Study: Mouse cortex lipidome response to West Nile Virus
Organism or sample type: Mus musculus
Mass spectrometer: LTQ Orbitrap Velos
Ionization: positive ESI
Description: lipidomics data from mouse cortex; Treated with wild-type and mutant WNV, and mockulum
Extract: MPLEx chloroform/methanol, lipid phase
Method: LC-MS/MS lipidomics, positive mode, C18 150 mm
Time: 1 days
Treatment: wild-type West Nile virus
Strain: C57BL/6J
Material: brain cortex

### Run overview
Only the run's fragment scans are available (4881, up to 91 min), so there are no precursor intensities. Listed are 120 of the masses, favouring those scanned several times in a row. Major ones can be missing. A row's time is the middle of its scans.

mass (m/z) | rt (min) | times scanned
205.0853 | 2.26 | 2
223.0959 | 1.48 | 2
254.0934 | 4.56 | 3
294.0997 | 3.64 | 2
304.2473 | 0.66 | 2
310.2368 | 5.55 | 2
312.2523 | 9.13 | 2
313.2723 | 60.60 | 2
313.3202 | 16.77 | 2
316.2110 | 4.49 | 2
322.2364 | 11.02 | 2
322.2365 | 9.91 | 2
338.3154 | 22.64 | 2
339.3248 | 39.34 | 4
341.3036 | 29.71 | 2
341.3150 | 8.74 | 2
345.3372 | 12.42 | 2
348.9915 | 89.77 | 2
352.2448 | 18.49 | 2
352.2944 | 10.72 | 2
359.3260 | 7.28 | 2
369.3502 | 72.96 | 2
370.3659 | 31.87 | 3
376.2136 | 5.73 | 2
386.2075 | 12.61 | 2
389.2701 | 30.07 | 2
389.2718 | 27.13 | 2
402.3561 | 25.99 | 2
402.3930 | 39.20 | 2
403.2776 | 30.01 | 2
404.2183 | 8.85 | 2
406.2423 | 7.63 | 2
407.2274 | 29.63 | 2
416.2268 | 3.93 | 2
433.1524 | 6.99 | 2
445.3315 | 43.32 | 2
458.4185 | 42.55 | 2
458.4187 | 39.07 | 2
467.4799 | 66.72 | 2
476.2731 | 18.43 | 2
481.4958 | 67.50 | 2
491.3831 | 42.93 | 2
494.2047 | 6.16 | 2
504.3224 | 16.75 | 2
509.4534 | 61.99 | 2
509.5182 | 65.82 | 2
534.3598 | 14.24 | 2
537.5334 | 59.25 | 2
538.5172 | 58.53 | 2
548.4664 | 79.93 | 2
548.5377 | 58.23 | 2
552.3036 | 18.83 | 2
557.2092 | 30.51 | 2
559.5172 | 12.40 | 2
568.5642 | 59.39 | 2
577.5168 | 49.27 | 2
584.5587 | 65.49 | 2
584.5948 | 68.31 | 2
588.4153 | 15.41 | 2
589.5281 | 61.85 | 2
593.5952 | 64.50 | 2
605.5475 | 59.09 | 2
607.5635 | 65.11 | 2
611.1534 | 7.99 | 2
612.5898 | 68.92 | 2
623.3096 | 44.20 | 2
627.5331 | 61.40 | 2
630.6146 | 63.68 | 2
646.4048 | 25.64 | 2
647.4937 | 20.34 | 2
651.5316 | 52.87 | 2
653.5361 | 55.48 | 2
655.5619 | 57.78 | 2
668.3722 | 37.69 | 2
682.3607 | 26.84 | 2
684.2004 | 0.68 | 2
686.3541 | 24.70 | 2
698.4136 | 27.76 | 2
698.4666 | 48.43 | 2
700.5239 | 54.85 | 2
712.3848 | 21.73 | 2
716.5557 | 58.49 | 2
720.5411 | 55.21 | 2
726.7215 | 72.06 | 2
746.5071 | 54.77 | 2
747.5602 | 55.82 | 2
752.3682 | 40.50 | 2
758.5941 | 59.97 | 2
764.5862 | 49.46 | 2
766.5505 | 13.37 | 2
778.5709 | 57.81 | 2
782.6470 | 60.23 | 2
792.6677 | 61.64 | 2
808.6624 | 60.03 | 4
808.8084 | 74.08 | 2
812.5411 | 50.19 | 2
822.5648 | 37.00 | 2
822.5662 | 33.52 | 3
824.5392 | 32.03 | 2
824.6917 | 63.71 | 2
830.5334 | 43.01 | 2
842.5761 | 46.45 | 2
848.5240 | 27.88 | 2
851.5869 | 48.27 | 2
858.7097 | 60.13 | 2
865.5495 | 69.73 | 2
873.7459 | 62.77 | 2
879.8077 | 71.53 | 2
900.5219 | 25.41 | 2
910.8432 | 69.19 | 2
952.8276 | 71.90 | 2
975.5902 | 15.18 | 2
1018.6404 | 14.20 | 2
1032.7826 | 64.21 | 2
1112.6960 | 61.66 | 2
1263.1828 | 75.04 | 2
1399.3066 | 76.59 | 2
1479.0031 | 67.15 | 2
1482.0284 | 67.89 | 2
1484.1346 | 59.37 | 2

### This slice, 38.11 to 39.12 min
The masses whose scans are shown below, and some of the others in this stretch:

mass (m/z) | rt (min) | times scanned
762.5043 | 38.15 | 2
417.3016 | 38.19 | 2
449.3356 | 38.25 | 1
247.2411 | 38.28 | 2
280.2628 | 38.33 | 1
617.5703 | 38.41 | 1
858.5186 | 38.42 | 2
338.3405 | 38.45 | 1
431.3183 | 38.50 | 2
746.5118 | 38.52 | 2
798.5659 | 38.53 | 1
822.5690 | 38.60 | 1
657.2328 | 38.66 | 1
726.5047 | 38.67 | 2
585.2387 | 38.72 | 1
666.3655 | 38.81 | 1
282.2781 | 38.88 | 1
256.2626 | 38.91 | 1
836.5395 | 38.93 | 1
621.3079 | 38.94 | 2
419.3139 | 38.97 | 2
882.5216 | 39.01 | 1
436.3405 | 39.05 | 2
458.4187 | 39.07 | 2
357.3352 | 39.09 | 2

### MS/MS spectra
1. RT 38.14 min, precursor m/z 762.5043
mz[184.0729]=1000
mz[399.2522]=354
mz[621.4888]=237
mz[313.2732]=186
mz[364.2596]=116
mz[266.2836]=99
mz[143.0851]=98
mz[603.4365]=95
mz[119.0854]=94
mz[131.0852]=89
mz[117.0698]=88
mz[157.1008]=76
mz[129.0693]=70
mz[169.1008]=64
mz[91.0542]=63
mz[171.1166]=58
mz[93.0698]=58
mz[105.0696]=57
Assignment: The ion is C43H73NO8P+. Confidence 0.96. Class: Glycerophospholipids.
Peak formulas, by exact mass: 91.0542 C7H7+; 93.0698 C7H9+; 105.0696 C8H9+; 117.0698 C9H9+; 119.0854 C9H11+; 129.0693 C10H9+; 131.0852 C10H11+; 143.0851 C11H11+; 157.1008 C12H13+; 169.1008 C13H13+; 171.1166 C13H15+; 184.0729 C5H15NO4P+; 266.2836 C18H36N+; 313.2732 C19H37O3+; 364.2596 C18H39NO4P+; 399.2522 C25H35O4+; 603.4365 C33H64O7P+; 621.4888 C41H65O4+

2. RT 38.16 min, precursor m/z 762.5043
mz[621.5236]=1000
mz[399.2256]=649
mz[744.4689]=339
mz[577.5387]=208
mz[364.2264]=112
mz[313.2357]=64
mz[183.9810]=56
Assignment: The ion is C43H73NO8P+. Confidence 0.93. Class: Glycerophospholipids. A better scan would help confirm this.
Peak formulas, by exact mass: 313.2357 C18H33O4+; 364.2264 C24H30NO2+; 621.5236 C42H69O3+; 744.4689 C43H69O8P+•

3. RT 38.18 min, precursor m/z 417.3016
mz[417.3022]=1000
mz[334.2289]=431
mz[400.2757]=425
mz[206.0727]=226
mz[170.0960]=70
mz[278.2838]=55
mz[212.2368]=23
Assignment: Neutral losses: NH3 to 400.2757. Low-mass fragments fit 170.0960 C12H12N+. Ranked ion formulas (unconfirmed): C26H42ClN2+ 0.49.

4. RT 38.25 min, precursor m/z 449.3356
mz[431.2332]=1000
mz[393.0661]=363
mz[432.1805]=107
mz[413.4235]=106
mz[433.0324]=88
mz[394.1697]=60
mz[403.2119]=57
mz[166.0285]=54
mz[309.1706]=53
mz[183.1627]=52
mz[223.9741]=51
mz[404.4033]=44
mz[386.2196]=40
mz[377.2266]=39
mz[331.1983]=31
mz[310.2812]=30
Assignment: Ion formula probably C26H45N2O4+. A better scan would help confirm this. Some main peaks are unassigned, so the spectrum may be mixed.

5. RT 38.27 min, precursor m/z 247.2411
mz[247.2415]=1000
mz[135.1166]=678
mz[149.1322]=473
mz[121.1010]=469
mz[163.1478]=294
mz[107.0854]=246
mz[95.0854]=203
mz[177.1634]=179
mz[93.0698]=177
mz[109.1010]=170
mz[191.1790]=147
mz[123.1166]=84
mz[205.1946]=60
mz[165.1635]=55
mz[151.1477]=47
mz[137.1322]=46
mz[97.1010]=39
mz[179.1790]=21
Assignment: The ion is C18H31+. Confidence 1.00.
Peak formulas, by exact mass: 93.0698 C7H9+; 95.0854 C7H11+; 97.1010 C7H13+; 107.0854 C8H11+; 109.1010 C8H13+; 121.1010 C9H13+; 123.1166 C9H15+; 135.1166 C10H15+; 137.1322 C10H17+; 149.1322 C11H17+; 151.1477 C11H19+; 163.1478 C12H19+; 165.1635 C12H21+; 177.1634 C13H21+; 191.1790 C14H23+; 205.1946 C15H25+; 247.2415 C18H31+ precursor

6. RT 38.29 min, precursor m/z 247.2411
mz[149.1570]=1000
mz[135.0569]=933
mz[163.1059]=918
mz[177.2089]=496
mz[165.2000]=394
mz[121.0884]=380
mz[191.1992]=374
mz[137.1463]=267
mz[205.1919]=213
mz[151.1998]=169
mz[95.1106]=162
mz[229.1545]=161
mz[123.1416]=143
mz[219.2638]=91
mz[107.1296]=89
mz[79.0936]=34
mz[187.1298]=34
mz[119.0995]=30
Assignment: The ion is C18H31+. A better scan would help confirm this. Some main peaks are unassigned, so the spectrum may be mixed.

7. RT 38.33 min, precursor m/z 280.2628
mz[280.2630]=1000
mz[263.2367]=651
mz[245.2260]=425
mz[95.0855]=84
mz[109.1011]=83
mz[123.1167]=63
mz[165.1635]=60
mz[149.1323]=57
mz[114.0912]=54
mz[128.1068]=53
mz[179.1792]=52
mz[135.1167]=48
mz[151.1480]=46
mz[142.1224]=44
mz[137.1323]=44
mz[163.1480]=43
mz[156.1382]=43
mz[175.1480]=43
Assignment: The ion is C18H34NO+. Confidence 1.00. Class: Fatty Acyls.
Peak formulas, by exact mass: 95.0855 C7H11+; 109.1011 C8H13+; 114.0912 C6H12NO+; 123.1167 C9H15+; 128.1068 C7H14NO+; 135.1167 C10H15+; 137.1323 C10H17+; 142.1224 C8H16NO+; 149.1323 C11H17+; 151.1480 C11H19+; 156.1382 C9H18NO+; 163.1480 C12H19+; 165.1635 C12H21+; 179.1792 C13H23+; 245.2260 C18H29+; 263.2367 C18H31O+; 280.2630 C18H34NO+ precursor

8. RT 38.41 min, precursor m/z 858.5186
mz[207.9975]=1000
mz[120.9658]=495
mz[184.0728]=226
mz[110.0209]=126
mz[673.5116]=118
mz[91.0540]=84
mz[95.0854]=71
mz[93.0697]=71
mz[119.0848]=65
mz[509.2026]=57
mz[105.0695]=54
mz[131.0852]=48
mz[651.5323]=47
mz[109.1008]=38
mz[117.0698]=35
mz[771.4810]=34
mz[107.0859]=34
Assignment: Ion C46H78NNaO10P+, likely [M+Na]+ of C46H78NO10P; structure open. Confidence 0.95. Class: Glycerophospholipids.
Peak formulas, by exact mass: 91.0540 C7H7+; 93.0697 C7H9+; 95.0854 C7H11+; 105.0695 C8H9+; 110.0209 C3H5NNaO2+; 119.0848 C9H11+; 131.0852 C10H11+; 207.9975 C3H8NNaO6P+

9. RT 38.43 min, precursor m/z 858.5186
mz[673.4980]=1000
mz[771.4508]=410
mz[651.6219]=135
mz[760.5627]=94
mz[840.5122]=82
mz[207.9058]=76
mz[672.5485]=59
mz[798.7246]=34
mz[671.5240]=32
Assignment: Ion C46H78NNaO10P+, likely [M+Na]+ of C46H78NO10P; structure open. Confidence 0.91. Class: Glycerophospholipids. A better scan would help confirm this.
Peak formulas, by exact mass: 672.5485 C42H75NO3P+; 840.5122 C46H76NNaO9P+

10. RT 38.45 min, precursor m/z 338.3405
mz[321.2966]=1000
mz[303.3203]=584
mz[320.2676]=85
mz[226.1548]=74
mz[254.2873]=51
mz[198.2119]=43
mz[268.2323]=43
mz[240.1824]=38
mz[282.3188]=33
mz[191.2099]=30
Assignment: The ion is C22H44NO+. A better scan would help confirm this. Some main peaks are unassigned, so the spectrum may be mixed.

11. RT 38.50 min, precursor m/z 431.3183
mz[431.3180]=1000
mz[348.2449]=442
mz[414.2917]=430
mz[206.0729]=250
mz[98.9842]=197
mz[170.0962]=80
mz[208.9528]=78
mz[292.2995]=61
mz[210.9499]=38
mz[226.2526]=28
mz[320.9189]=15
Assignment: Neutral losses: NH3 to 414.2917. Low-mass fragments fit 170.0962 C12H12N+.

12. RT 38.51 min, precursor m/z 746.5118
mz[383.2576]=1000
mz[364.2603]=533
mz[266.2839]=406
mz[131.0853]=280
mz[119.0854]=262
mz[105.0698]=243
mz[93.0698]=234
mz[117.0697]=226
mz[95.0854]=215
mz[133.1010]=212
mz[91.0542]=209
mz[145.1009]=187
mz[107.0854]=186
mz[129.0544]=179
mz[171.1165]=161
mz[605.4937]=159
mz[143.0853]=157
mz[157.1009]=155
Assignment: Ion formula probably C43H73NO7P+. Confidence 0.68.
Peak formulas, by exact mass: 91.0542 C7H7+; 93.0698 C7H9+; 95.0854 C7H11+; 105.0698 C8H9+; 107.0854 C8H11+; 117.0697 C9H9+; 119.0854 C9H11+; 129.0544 C6H9O3+; 131.0853 C10H11+; 133.1010 C10H13+; 143.0853 C11H11+; 145.1009 C11H13+; 157.1009 C12H13+; 171.1165 C13H15+; 266.2839 C18H36N+; 364.2603 C18H39NO4P+; 383.2576 C25H35O3+; 605.4937 C41H65O3+

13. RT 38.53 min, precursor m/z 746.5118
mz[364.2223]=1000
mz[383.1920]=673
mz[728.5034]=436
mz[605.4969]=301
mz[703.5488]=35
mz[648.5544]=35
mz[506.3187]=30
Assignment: Neutral losses: H2O to 728.5034, C2H8NO4P to 605.4969. Ranked ion formulas (unconfirmed): C40H77NO7PS+ 0.10.

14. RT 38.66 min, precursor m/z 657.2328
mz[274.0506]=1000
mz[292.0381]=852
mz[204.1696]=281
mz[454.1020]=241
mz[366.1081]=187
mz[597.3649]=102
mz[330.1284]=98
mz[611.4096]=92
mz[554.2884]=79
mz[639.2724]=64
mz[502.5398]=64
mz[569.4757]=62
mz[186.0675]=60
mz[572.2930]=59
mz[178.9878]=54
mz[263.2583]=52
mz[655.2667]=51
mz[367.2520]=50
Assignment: Ion C25H41N2O18+, likely [M+H-H2O]+ of C25H42N2O19; structure open. Confidence 0.93. Class: Organooxygen compounds. A better scan would help confirm this.
Peak formulas, by exact mass: 454.1020 C12H24NO17+
Chance of each structure for C25H42N2O19 [M+H-H2O]+: 0.26 Adgggg, CC(=O)NC1C(O)CC(OC2C(O)C(CO)OC(OC3C(O)C(CO)OC(O)C3NC(C)=O)C2O)(C(=O)O)OC1C(O)C(O)CO; 0.06 CC(=O)NC1C(O)CC(OC2C(O)C(CO)OC(OC3C(O)C(O)OC(CO)C3O)C2NC(C)=O)(C(=O)O)OC1C(O)C(O)CO; 0.05 CC(=O)NC1C(O)CC(OC2C(O)C(CO)OC(OC3C(CO)OC(O)C(O)C3O)C2NC(C)=O)(C(=O)O)OC1C(O)C(O)CO; 0.04 3-Sialyl-N-acetyllactosamine, CC(=O)NC1OC(CO)C(OC2OC(CO)C(O)C(OC3(C(=O)O)CC(O)C(NC(C)=O)C(C(O)C(O)CO)O3)C2O)C(O)C1O; 0.04 beta-Galp-(1->3)-[beta-Neup5Ac-(2->6)]-GalpNAc, CC(=O)NC1C(O)CC(OCC2OC(O)C(NC(C)=O)C(OC3OC(CO)C(O)C(O)C3O)C2O)(C(=O)O)OC1C(O)C(O)CO; 0.55 other

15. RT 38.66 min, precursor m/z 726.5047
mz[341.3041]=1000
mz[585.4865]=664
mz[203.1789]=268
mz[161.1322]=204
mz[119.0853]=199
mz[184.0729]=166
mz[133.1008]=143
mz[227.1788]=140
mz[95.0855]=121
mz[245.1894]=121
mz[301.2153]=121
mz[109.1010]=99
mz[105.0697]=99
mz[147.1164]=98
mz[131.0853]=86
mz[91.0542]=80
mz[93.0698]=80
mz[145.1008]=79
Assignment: The ion is C40H73NO8P+. Confidence 1.00. Class: Glycerophospholipids.
Peak formulas, by exact mass: 91.0542 C7H7+; 93.0698 C7H9+; 95.0855 C7H11+; 105.0697 C8H9+; 109.1010 C8H13+; 119.0853 C9H11+; 131.0853 C10H11+; 133.1008 C10H13+; 145.1008 C11H13+; 147.1164 C11H15+; 161.1322 C12H17+; 184.0729 C5H15NO4P+; 203.1789 C15H23+; 227.1788 C17H23+; 245.1894 C17H25O+; 301.2153 C20H29O2+; 341.3041 C21H41O3+; 585.4865 C38H65O4+

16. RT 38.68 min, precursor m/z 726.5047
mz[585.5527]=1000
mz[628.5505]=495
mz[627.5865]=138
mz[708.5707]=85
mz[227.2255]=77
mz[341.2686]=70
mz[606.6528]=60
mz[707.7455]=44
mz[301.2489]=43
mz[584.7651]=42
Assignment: The ion is C40H73NO8P+. A better scan would help confirm this.

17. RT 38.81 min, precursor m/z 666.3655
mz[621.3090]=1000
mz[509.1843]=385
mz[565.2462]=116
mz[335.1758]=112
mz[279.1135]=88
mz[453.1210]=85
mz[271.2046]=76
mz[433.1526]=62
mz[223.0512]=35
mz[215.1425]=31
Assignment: Neutral losses: C2H7N to 621.3090. Ranked ion formulas (unconfirmed): C35H58NO7P2+ 0.37.

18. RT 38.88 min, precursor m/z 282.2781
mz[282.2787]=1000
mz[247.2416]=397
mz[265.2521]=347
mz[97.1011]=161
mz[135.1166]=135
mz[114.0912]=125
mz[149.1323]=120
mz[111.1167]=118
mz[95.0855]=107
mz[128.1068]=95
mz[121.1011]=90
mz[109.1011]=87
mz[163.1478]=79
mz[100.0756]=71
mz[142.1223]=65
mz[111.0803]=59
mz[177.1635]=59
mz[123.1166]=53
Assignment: Tentatively the lipid FA 18:1 amide (C18H35NO, [M+H]+). Confidence 0.53.
Peak formulas, by exact mass: 95.0855 C7H11+; 97.1011 C7H13+; 100.0756 C5H10NO+; 109.1011 C8H13+; 111.0803 C7H11O+; 111.1167 C8H15+; 114.0912 C6H12NO+; 121.1011 C9H13+; 123.1166 C9H15+; 128.1068 C7H14NO+; 135.1166 C10H15+; 142.1223 C8H16NO+; 149.1323 C11H17+; 247.2416 C18H31+; 265.2521 C18H33O+; 282.2787 C18H36NO+ precursor

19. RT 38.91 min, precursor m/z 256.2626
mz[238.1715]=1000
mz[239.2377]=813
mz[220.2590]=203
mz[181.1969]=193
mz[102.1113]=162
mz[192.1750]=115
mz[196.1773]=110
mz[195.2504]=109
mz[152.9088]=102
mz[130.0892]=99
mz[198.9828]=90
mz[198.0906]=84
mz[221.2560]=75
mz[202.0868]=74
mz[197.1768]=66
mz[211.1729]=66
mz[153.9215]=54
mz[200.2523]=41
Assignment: Ion formula probably C16H34NO+. Some main peaks are unassigned, so the spectrum may be mixed.

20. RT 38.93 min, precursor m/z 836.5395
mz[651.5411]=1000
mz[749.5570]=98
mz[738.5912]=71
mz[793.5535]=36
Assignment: Ion formula probably C46H79NO10P+.

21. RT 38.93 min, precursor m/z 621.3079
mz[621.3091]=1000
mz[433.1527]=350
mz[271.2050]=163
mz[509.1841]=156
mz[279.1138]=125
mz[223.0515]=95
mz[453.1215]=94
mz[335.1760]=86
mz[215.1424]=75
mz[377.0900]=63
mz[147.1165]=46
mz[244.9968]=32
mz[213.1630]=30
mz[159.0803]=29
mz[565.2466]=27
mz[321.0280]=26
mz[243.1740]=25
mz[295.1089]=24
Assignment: Ion C33H51O7P2+, likely [M+H]+ of C33H50O7P2; structure open. Confidence 0.96. Class: Benzene and substituted derivatives.
Peak formulas, by exact mass: 147.1165 C11H15+; 159.0803 C11H11O+; 213.1630 C16H21+; 215.1424 C15H19O+; 223.0515 C11H12O3P+; 243.1740 C17H23O+; 244.9968 C5H11O7P2+; 271.2050 C19H27O+; 279.1138 C15H20O3P+; 295.1089 C15H20O4P+; 321.0280 C11H15O7P2+; 335.1760 C19H28O3P+; 377.0900 C15H23O7P2+; 433.1527 C19H31O7P2+; 453.1215 C21H27O7P2+; 509.1841 C25H35O7P2+; 565.2466 C29H43O7P2+; 621.3091 C33H51O7P2+ precursor

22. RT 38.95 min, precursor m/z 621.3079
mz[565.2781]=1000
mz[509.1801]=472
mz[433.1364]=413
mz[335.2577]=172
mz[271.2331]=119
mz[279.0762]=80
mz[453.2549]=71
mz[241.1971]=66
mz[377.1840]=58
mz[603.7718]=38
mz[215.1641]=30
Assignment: The ion is C33H51O7P2+. A better scan would help confirm this.

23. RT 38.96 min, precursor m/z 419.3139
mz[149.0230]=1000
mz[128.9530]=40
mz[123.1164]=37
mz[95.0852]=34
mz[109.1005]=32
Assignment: Ion C26H43O4+, likely [M+H]+ of C26H42O4; structure open. Confidence 0.88. Class: Benzene and substituted derivatives.
Peak formulas, by exact mass: 149.0230 C8H5O3+

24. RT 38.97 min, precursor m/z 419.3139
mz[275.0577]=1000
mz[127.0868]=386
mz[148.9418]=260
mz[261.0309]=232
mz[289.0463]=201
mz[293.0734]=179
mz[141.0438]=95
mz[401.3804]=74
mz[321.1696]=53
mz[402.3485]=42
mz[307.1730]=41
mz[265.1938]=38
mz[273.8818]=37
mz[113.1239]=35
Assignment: The ion is C26H43O4+. A better scan would help confirm this. Some main peaks are unassigned, so the spectrum may be mixed.

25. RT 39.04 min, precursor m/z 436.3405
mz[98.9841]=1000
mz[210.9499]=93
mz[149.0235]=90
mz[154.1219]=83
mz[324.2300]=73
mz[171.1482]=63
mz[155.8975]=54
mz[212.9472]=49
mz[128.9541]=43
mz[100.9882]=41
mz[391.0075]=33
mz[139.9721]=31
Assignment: Ion formula probably C26H46NO4+. A better scan would help confirm this. Some main peaks are unassigned, so the spectrum may be mixed.

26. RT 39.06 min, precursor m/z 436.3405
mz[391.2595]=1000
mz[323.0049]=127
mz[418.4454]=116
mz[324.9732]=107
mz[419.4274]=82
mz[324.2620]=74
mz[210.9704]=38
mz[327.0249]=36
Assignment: Ion formula probably C26H46NO4+. A better scan would help confirm this. Some main peaks are unassigned, so the spectrum may be mixed.

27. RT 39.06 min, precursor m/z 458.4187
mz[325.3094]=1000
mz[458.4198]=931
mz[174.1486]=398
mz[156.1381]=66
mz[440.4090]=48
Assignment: Ion C27H56NO4+, likely [M+H]+ of C27H55NO4; structure open. Confidence 0.94. Class: Fatty Acyls.
Peak formulas, by exact mass: 156.1381 C9H18NO+; 174.1486 C9H20NO2+; 325.3094 C21H41O2+; 440.4090 C27H54NO3+; 458.4198 C27H56NO4+ precursor
Chance of each structure for C27H55NO4 [M+H]+: 0.10 CCCCCCCCCCCCCCCCCC(=O)OC(C)CN(CC(C)O)CC(C)O (in silico); 0.90 other

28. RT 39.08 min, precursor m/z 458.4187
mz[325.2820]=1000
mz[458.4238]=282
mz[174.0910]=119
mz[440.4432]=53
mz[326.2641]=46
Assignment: The ion is C27H56NO4+. A better scan would help confirm this. Some main peaks are unassigned, so the spectrum may be mixed.

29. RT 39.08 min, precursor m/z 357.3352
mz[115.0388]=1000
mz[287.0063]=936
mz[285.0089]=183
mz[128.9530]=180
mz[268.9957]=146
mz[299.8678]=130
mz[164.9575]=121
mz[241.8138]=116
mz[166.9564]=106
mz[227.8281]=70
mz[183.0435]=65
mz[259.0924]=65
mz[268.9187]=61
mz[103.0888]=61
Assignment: Ion formula probably C22H45O3+. This ion alone may not settle the call.

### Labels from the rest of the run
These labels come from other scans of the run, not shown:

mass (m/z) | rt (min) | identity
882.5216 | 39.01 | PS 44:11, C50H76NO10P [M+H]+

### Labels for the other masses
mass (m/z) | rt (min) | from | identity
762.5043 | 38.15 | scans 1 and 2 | C43H73NO8P+
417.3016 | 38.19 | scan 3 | unknown
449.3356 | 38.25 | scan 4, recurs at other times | tentatively C26H45N2O4+ (the spectrum may be mixed) (perhaps background, or a peak's tail)
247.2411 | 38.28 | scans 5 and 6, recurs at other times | C18H31+ (perhaps background, or a peak's tail)
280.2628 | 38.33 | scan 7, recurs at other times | C18H34NO+ (perhaps background, or a peak's tail)
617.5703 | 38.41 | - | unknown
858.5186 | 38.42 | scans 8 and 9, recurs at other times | probably C46H78NO10P [M+Na]+ (perhaps background, or a peak's tail)
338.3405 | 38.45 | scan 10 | probably C22H44NO+ (the spectrum may be mixed)
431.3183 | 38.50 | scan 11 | unknown
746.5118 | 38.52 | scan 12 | tentatively C43H73NO7P+
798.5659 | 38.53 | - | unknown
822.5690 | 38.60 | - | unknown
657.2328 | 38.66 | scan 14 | probably C25H42N2O19 [M+H-H2O]+
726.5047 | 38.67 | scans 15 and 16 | C40H73NO8P+
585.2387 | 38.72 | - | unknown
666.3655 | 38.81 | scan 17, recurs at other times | unknown (perhaps background, or a peak's tail)
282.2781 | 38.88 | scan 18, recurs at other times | tentatively FA 18:1 amide, C18H35NO [M+H]+, usually a lab contaminant (perhaps background, or a peak's tail)
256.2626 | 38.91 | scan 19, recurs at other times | tentatively C16H34NO+ (the spectrum may be mixed) (perhaps background, or a peak's tail)
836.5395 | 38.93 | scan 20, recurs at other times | tentatively C46H79NO10P+ (perhaps background, or a peak's tail)
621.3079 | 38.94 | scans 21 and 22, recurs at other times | probably C33H50O7P2 [M+H]+ (perhaps background, or a peak's tail)
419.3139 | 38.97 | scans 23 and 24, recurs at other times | probably C26H42O4 [M+H]+ (perhaps background, or a peak's tail)
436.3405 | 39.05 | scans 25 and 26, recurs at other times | tentatively C26H46NO4+ (the spectrum may be mixed) (perhaps background, or a peak's tail)
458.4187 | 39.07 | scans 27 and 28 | probably C27H55NO4 [M+H]+
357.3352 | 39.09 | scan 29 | tentatively C22H45O3+